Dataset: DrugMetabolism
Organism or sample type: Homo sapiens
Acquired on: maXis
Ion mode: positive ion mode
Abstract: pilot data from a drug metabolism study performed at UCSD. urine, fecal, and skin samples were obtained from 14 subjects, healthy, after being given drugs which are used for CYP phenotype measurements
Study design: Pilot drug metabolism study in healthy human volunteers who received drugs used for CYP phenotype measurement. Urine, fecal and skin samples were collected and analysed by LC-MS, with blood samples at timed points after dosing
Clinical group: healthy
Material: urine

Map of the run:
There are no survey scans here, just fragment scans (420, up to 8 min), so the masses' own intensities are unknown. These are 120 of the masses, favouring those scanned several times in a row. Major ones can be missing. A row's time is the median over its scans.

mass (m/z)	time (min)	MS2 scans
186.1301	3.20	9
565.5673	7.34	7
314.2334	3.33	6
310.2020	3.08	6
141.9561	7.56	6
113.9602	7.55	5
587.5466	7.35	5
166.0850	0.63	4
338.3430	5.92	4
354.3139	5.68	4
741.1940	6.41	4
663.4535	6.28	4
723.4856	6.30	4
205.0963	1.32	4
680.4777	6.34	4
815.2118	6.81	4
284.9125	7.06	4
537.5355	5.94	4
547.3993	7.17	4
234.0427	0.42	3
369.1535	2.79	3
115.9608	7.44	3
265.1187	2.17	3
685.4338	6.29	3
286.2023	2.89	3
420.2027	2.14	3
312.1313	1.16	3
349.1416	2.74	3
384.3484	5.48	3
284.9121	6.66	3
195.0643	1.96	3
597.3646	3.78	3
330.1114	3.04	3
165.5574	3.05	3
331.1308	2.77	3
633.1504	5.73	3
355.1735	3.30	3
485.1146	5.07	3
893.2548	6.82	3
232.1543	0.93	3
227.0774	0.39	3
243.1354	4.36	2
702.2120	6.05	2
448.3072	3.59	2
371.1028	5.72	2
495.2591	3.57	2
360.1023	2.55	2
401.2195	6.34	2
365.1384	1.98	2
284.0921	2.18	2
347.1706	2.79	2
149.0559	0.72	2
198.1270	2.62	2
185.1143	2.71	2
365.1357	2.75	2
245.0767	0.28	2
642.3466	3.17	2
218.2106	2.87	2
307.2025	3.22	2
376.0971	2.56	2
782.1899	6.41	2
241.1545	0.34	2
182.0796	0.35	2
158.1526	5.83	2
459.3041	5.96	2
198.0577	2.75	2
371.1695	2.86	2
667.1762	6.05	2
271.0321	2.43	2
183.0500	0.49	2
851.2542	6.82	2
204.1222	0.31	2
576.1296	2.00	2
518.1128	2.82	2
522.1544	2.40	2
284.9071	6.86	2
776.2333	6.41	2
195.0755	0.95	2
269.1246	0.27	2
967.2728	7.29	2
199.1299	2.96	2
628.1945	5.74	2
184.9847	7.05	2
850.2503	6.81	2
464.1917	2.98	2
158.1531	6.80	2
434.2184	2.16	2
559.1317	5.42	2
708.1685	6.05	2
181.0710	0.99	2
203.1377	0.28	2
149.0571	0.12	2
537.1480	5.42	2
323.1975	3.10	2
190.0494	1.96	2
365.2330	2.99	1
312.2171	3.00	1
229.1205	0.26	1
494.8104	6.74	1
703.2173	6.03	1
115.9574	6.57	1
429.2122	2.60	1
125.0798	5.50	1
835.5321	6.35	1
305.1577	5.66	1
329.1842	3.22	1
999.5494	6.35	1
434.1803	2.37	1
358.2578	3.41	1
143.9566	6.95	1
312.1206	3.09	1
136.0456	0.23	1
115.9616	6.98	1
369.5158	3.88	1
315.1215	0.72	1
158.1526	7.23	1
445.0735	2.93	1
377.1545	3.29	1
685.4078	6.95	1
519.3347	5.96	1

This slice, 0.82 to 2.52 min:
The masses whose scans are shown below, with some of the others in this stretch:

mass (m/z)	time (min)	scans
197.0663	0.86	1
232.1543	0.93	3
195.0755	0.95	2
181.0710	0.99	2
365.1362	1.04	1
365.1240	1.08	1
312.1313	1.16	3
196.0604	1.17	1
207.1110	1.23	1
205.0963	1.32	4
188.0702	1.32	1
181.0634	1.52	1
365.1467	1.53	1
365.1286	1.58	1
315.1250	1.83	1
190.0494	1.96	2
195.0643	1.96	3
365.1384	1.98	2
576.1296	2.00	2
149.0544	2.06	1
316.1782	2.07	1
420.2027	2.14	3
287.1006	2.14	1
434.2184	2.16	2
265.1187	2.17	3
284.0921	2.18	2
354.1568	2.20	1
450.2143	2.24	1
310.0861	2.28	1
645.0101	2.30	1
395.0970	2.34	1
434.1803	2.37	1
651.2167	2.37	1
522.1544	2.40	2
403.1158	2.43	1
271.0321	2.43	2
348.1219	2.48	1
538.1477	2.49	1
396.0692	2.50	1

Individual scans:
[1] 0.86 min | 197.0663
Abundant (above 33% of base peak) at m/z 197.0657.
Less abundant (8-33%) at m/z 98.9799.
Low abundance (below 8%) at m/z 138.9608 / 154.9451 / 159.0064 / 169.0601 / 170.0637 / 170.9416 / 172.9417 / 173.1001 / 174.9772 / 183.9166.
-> Ion formula C7H9N4O3+; adduct and structure open. This scan alone may not settle the call.

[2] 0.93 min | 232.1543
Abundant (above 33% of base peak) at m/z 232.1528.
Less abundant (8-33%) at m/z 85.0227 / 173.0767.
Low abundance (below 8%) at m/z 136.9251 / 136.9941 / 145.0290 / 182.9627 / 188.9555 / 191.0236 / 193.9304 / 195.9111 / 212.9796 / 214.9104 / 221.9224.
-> Ion formula C11H22NO4+; adduct and structure open. This scan alone may not settle the call.

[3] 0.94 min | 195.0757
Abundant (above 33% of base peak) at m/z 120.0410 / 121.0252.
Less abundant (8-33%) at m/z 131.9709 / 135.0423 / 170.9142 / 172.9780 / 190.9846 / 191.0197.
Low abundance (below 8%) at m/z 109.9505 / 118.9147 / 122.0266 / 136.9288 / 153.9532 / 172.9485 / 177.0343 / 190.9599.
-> Ion formula C9H11N2O3+; adduct and structure open. This scan alone may not settle the call. Much of the strong signal is not assigned to this ion.

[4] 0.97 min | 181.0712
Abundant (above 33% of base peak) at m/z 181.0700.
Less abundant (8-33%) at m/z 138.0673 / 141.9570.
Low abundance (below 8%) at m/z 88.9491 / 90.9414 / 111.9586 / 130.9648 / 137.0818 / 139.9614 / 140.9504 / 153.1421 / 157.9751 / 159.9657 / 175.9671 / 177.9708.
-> Best ion formula, uncertain: C7H9N4O2+.

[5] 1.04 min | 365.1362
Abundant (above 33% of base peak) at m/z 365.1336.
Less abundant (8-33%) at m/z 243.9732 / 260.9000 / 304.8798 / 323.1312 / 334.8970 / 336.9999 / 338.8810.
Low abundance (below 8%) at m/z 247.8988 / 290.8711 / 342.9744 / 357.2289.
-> Best ion formula, uncertain: C20H22NaO5+. This ion alone may not settle the call.

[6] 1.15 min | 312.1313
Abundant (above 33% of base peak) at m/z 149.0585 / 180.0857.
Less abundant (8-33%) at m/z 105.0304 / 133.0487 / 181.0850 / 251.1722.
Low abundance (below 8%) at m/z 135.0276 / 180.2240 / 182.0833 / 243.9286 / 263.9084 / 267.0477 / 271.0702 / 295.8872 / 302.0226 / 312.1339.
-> Tentatively N2,N2-Dimethylguanosine, CN(C)c1nc2c(ncn2C2OC(CO)C(O)C2O)c(=O)[nH]1 (C12H17N5O5, [M+H]+). Estimated probability 0.65. Likely class: Purine nucleosides.
Ranked candidates for C12H17N5O5 [M+H]+: N2,N2-Dimethylguanosine, CN(C)c1nc2c(ncn2C2OC(CO)C(O)C2O)c(=O)[nH]1: 0.65; something else: 0.35
Fragment ions: m/z 105.0304 C2H5N2O3+; m/z 135.0276 C4H7O5+ loss of C8H11N5; m/z 149.0585 C9H9O2+ loss of C3H9N5O3

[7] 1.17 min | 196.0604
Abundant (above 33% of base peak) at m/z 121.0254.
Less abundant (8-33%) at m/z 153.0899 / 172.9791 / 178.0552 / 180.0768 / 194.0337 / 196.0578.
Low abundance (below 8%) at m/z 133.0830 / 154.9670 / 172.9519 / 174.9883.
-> Best ion formula, uncertain: C9H10NO4+. Much of the strong signal is not assigned to this ion.

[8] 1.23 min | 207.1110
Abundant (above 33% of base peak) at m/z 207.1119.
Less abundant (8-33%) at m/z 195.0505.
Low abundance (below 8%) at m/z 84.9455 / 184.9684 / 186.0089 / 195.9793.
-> Best ion formula, uncertain: C9H16N2NaO2+. This ion alone may not settle the call.

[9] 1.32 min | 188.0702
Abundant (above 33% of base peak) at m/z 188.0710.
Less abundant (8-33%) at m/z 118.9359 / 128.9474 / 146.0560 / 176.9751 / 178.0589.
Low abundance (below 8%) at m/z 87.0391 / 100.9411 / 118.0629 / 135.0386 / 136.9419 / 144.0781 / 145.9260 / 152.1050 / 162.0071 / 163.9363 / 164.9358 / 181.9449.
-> Ion formula C11H10NO2+; adduct and structure open. This scan alone may not settle the call.

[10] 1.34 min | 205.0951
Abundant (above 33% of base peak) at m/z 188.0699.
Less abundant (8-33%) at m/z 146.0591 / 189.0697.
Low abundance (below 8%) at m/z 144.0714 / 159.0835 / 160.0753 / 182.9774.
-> [M+H]+ of C11H12N2O2, probably Tryptophan, NC(Cc1c[nH]c2ccccc12)C(=O)O. This scan alone may not settle the call. Estimated probability 0.84.
Ranked candidates for C11H12N2O2 [M+H]+: Tryptophan, NC(Cc1c[nH]c2ccccc12)C(=O)O: 0.84; something else: 0.16
Fragment ions: m/z 146.0591 C9H8NO+ loss of C2H5NO; m/z 160.0753 C10H10NO+ loss of CH3NO; m/z 188.0699 C11H10NO2+ loss of NH3

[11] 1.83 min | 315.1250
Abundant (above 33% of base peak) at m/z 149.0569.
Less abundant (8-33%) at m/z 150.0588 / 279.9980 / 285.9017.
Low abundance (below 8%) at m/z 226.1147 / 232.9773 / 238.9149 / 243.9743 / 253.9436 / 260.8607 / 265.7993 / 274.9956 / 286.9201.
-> Best ion formula, uncertain: C18H19O5+. This scan alone may not settle the call. Much of the strong signal is not assigned to this ion.

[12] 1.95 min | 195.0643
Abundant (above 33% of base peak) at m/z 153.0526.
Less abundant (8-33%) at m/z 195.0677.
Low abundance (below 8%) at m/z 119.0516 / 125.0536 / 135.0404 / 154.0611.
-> Tentatively Vanillin acetate, COc1cc(C=O)ccc1OC(C)=O or a related isomer (C10H10O4, [M+H]+). This scan alone may not settle the call. Estimated probability 0.65.
Ranked candidates for C10H10O4 [M+H]+: Vanillin acetate, COc1cc(C=O)ccc1OC(C)=O: 0.28; something else: 0.72
Fragment ions: m/z 153.0526 C8H9O3+ loss of C2H2O

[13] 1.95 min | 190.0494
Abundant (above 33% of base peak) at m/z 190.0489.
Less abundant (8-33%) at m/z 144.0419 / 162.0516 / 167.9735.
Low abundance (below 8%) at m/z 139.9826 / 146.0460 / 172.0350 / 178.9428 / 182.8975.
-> Ion formula C10H8NO3+; adduct and structure open. This scan alone may not settle the call.

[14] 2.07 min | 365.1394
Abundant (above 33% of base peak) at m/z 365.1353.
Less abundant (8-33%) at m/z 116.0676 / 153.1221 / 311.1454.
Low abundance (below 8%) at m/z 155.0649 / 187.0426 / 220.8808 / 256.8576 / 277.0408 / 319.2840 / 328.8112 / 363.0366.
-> Best ion formula, uncertain: C20H22NaO5+. This ion alone may not settle the call.

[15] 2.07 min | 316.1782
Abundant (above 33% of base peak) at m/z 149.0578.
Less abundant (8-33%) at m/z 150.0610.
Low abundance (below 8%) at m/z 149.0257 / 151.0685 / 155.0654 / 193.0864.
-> Tentatively 2-[2-[2-(2-hydroxyethoxy)ethoxy]ethoxy]ethyl benzoate, O=C(OCCOCCOCCOCCO)c1ccccc1 (C15H22O6, [M+NH4]+). This scan alone may not settle the call. Estimated probability 0.53.
Ranked candidates for C15H22O6 [M+NH4]+: 2-[2-[2-(2-hydroxyethoxy)ethoxy]ethoxy]ethyl benzoate, O=C(OCCOCCOCCOCCO)c1ccccc1: 0.53; something else: 0.47
Fragment ions: m/z 149.0578 C9H9O2+

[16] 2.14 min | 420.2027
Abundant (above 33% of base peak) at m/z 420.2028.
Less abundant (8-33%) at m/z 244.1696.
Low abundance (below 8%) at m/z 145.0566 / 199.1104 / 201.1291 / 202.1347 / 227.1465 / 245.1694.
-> Tentatively O=C(O)C1OC(Oc2ccc3c(c2)C24CCCCC2C(C3)NCC4)C(O)C(O)C1O or a related isomer (C22H29NO7, [M+H]+). Estimated probability 0.68. Likely class: Morphinans.
Fragment ions: m/z 199.1104 C14H15O+; m/z 244.1696 C16H22NO+ loss of C6H8O6; m/z 420.2028 precursor

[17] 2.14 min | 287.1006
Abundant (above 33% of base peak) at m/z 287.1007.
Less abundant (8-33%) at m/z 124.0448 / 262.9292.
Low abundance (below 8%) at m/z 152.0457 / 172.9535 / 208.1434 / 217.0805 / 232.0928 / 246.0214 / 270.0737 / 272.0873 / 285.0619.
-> Ion formula C13H16N2NaO4+; adduct and structure open. This scan alone may not settle the call.

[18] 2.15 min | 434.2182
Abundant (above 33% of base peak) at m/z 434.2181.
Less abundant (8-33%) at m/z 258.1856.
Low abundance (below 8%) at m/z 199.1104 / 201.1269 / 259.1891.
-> Tentatively dextrorphan O-glucuronide, CN1CCC23CCCCC2C1Cc1ccc(OC2OC(C(=O)O)C(O)C(O)C2O)cc13 or a related isomer (C23H31NO7, [M+H]+). Estimated probability 0.68. Likely class: Morphinans.
Fragment ions: m/z 199.1104 C14H15O+; m/z 201.1269 C14H17O+; m/z 258.1856 C17H24NO+ loss of C6H8O6; m/z 434.2181 precursor

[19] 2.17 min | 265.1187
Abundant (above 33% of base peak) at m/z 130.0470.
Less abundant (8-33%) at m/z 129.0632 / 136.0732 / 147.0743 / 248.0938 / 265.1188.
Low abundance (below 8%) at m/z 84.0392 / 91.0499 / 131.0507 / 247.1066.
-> Putatively Phenylacetylglutamine (C13H16N2O4, [M+H]+): C(C(=O)NC(CCC(N)=O)C(=O)O)c1ccccc1. Class: Carboxylic acids and derivatives.
Fragment ions: m/z 91.0499 C2H7N2O2+ loss of C11H10O2; m/z 147.0743 C5H11N2O3+ loss of C8H6O; m/z 247.1066 C13H15N2O3+ loss of H2O; m/z 265.1188 precursor

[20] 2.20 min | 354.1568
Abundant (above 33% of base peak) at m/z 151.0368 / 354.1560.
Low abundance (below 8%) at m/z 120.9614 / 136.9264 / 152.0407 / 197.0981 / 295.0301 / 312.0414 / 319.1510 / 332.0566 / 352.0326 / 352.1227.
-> Best ion formula, uncertain: C17H24NO7+. This scan alone may not settle the call.

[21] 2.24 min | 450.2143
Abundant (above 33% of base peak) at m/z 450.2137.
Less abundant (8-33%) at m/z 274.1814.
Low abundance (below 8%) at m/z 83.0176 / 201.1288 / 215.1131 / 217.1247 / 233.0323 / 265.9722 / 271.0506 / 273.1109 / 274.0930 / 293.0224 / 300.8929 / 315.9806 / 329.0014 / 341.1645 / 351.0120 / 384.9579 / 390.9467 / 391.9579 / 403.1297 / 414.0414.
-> Best ion formula, uncertain: C23H32NO8+. This scan alone may not settle the call.

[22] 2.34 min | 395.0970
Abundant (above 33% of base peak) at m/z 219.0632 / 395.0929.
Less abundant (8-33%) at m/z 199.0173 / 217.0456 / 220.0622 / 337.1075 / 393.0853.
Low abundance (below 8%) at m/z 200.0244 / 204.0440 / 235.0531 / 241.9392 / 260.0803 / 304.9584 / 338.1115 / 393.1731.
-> Likely formula C16H20O10 ([M+Na]+, ion C16H20NaO10+). Estimated probability 0.73.
Fragment ions: m/z 217.0456 C10H10NaO4+ loss of C6H10O6; m/z 395.0929 precursor

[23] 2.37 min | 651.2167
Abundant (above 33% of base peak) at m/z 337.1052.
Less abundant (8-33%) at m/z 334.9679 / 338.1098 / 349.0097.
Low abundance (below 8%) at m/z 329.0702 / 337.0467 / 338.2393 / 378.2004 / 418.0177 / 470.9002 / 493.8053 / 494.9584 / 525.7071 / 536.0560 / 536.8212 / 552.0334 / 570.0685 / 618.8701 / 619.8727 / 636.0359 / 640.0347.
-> Tentatively Diethylene glycol dibenzoate, O=C(OCCOCCOC(=O)c1ccccc1)c1ccccc1 (C18H18O5, [2M+Na]+). This ion alone may not settle the call. Estimated probability 0.58.

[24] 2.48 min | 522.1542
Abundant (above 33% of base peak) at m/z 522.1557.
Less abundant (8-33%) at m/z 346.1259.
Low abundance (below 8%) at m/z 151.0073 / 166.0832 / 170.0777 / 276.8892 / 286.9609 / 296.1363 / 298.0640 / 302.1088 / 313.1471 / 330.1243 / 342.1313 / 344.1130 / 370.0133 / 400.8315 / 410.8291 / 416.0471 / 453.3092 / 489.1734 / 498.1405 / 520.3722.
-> Best ion formula, uncertain: C23H28N3O9S+. This scan alone may not settle the call.

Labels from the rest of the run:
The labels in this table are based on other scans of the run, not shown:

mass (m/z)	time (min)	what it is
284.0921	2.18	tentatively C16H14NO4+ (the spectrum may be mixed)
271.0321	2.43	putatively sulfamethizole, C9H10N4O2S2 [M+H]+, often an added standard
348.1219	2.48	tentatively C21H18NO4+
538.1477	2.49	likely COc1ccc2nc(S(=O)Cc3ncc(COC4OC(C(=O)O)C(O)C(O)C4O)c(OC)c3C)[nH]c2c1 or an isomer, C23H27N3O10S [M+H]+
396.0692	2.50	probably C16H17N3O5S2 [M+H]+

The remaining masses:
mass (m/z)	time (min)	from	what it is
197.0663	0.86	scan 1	probably C7H9N4O3+
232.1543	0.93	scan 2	probably C11H22NO4+
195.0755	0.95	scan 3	probably C9H11N2O3+ (the spectrum may be mixed)
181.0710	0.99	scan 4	tentatively C7H9N4O2+
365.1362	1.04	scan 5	tentatively C20H22NaO5+
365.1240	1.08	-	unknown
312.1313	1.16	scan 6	tentatively N2,N2-Dimethylguanosine, C12H17N5O5 [M+H]+
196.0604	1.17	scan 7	tentatively C9H10NO4+ (the spectrum may be mixed)
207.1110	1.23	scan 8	tentatively C9H16N2NaO2+
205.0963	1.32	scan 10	likely Tryptophan, C11H12N2O2 [M+H]+
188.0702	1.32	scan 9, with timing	probably [M+H-NH3]+ of the molecule that gives 205.0963 (likely Tryptophan)
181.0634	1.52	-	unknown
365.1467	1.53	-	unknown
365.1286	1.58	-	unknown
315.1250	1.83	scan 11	tentatively C18H19O5+ (the spectrum may be mixed)
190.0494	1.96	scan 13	probably C10H8NO3+
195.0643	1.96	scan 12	tentatively Vanillin acetate or an isomer, C10H10O4 [M+H]+
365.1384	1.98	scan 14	tentatively C20H22NaO5+
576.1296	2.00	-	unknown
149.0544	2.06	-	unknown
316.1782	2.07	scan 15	tentatively 2-[2-[2-(2-hydroxyethoxy)ethoxy]ethoxy]ethyl benzoate, C15H22O6 [M+NH4]+, usually a lab contaminant
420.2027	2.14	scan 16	tentatively O=C(O)C1OC(Oc2ccc3c(c2)C24CCCCC2C(C3)NCC4)C(O)C(O)C1O or an isomer, C22H29NO7 [M+H]+
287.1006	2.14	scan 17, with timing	probably [M+Na]+ of the molecule that gives 265.1187 (putatively Phenylacetylglutamine)
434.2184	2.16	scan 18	tentatively dextrorphan O-glucuronide or an isomer, C23H31NO7 [M+H]+
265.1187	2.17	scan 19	putatively Phenylacetylglutamine, C13H16N2O4 [M+H]+
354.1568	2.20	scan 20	tentatively C17H24NO7+
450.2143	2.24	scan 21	tentatively C23H32NO8+
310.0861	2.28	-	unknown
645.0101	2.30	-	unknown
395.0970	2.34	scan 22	probably C16H20O10 [M+Na]+
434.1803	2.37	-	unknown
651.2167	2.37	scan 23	tentatively Diethylene glycol dibenzoate, C18H18O5 [2M+Na]+, usually a lab contaminant
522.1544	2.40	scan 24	tentatively C23H28N3O9S+
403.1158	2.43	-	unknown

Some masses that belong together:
- At 1.32 min, 2 masses probably come from one molecule, likely Tryptophan (C11H12N2O2): 205.0963 [M+H]+ and 188.0702 [M+H-NH3]+.
- At 2.17 min, 2 masses probably come from one molecule, putatively Phenylacetylglutamine (C13H16N2O4): 265.1187 [M+H]+ and 287.1006 [M+Na]+.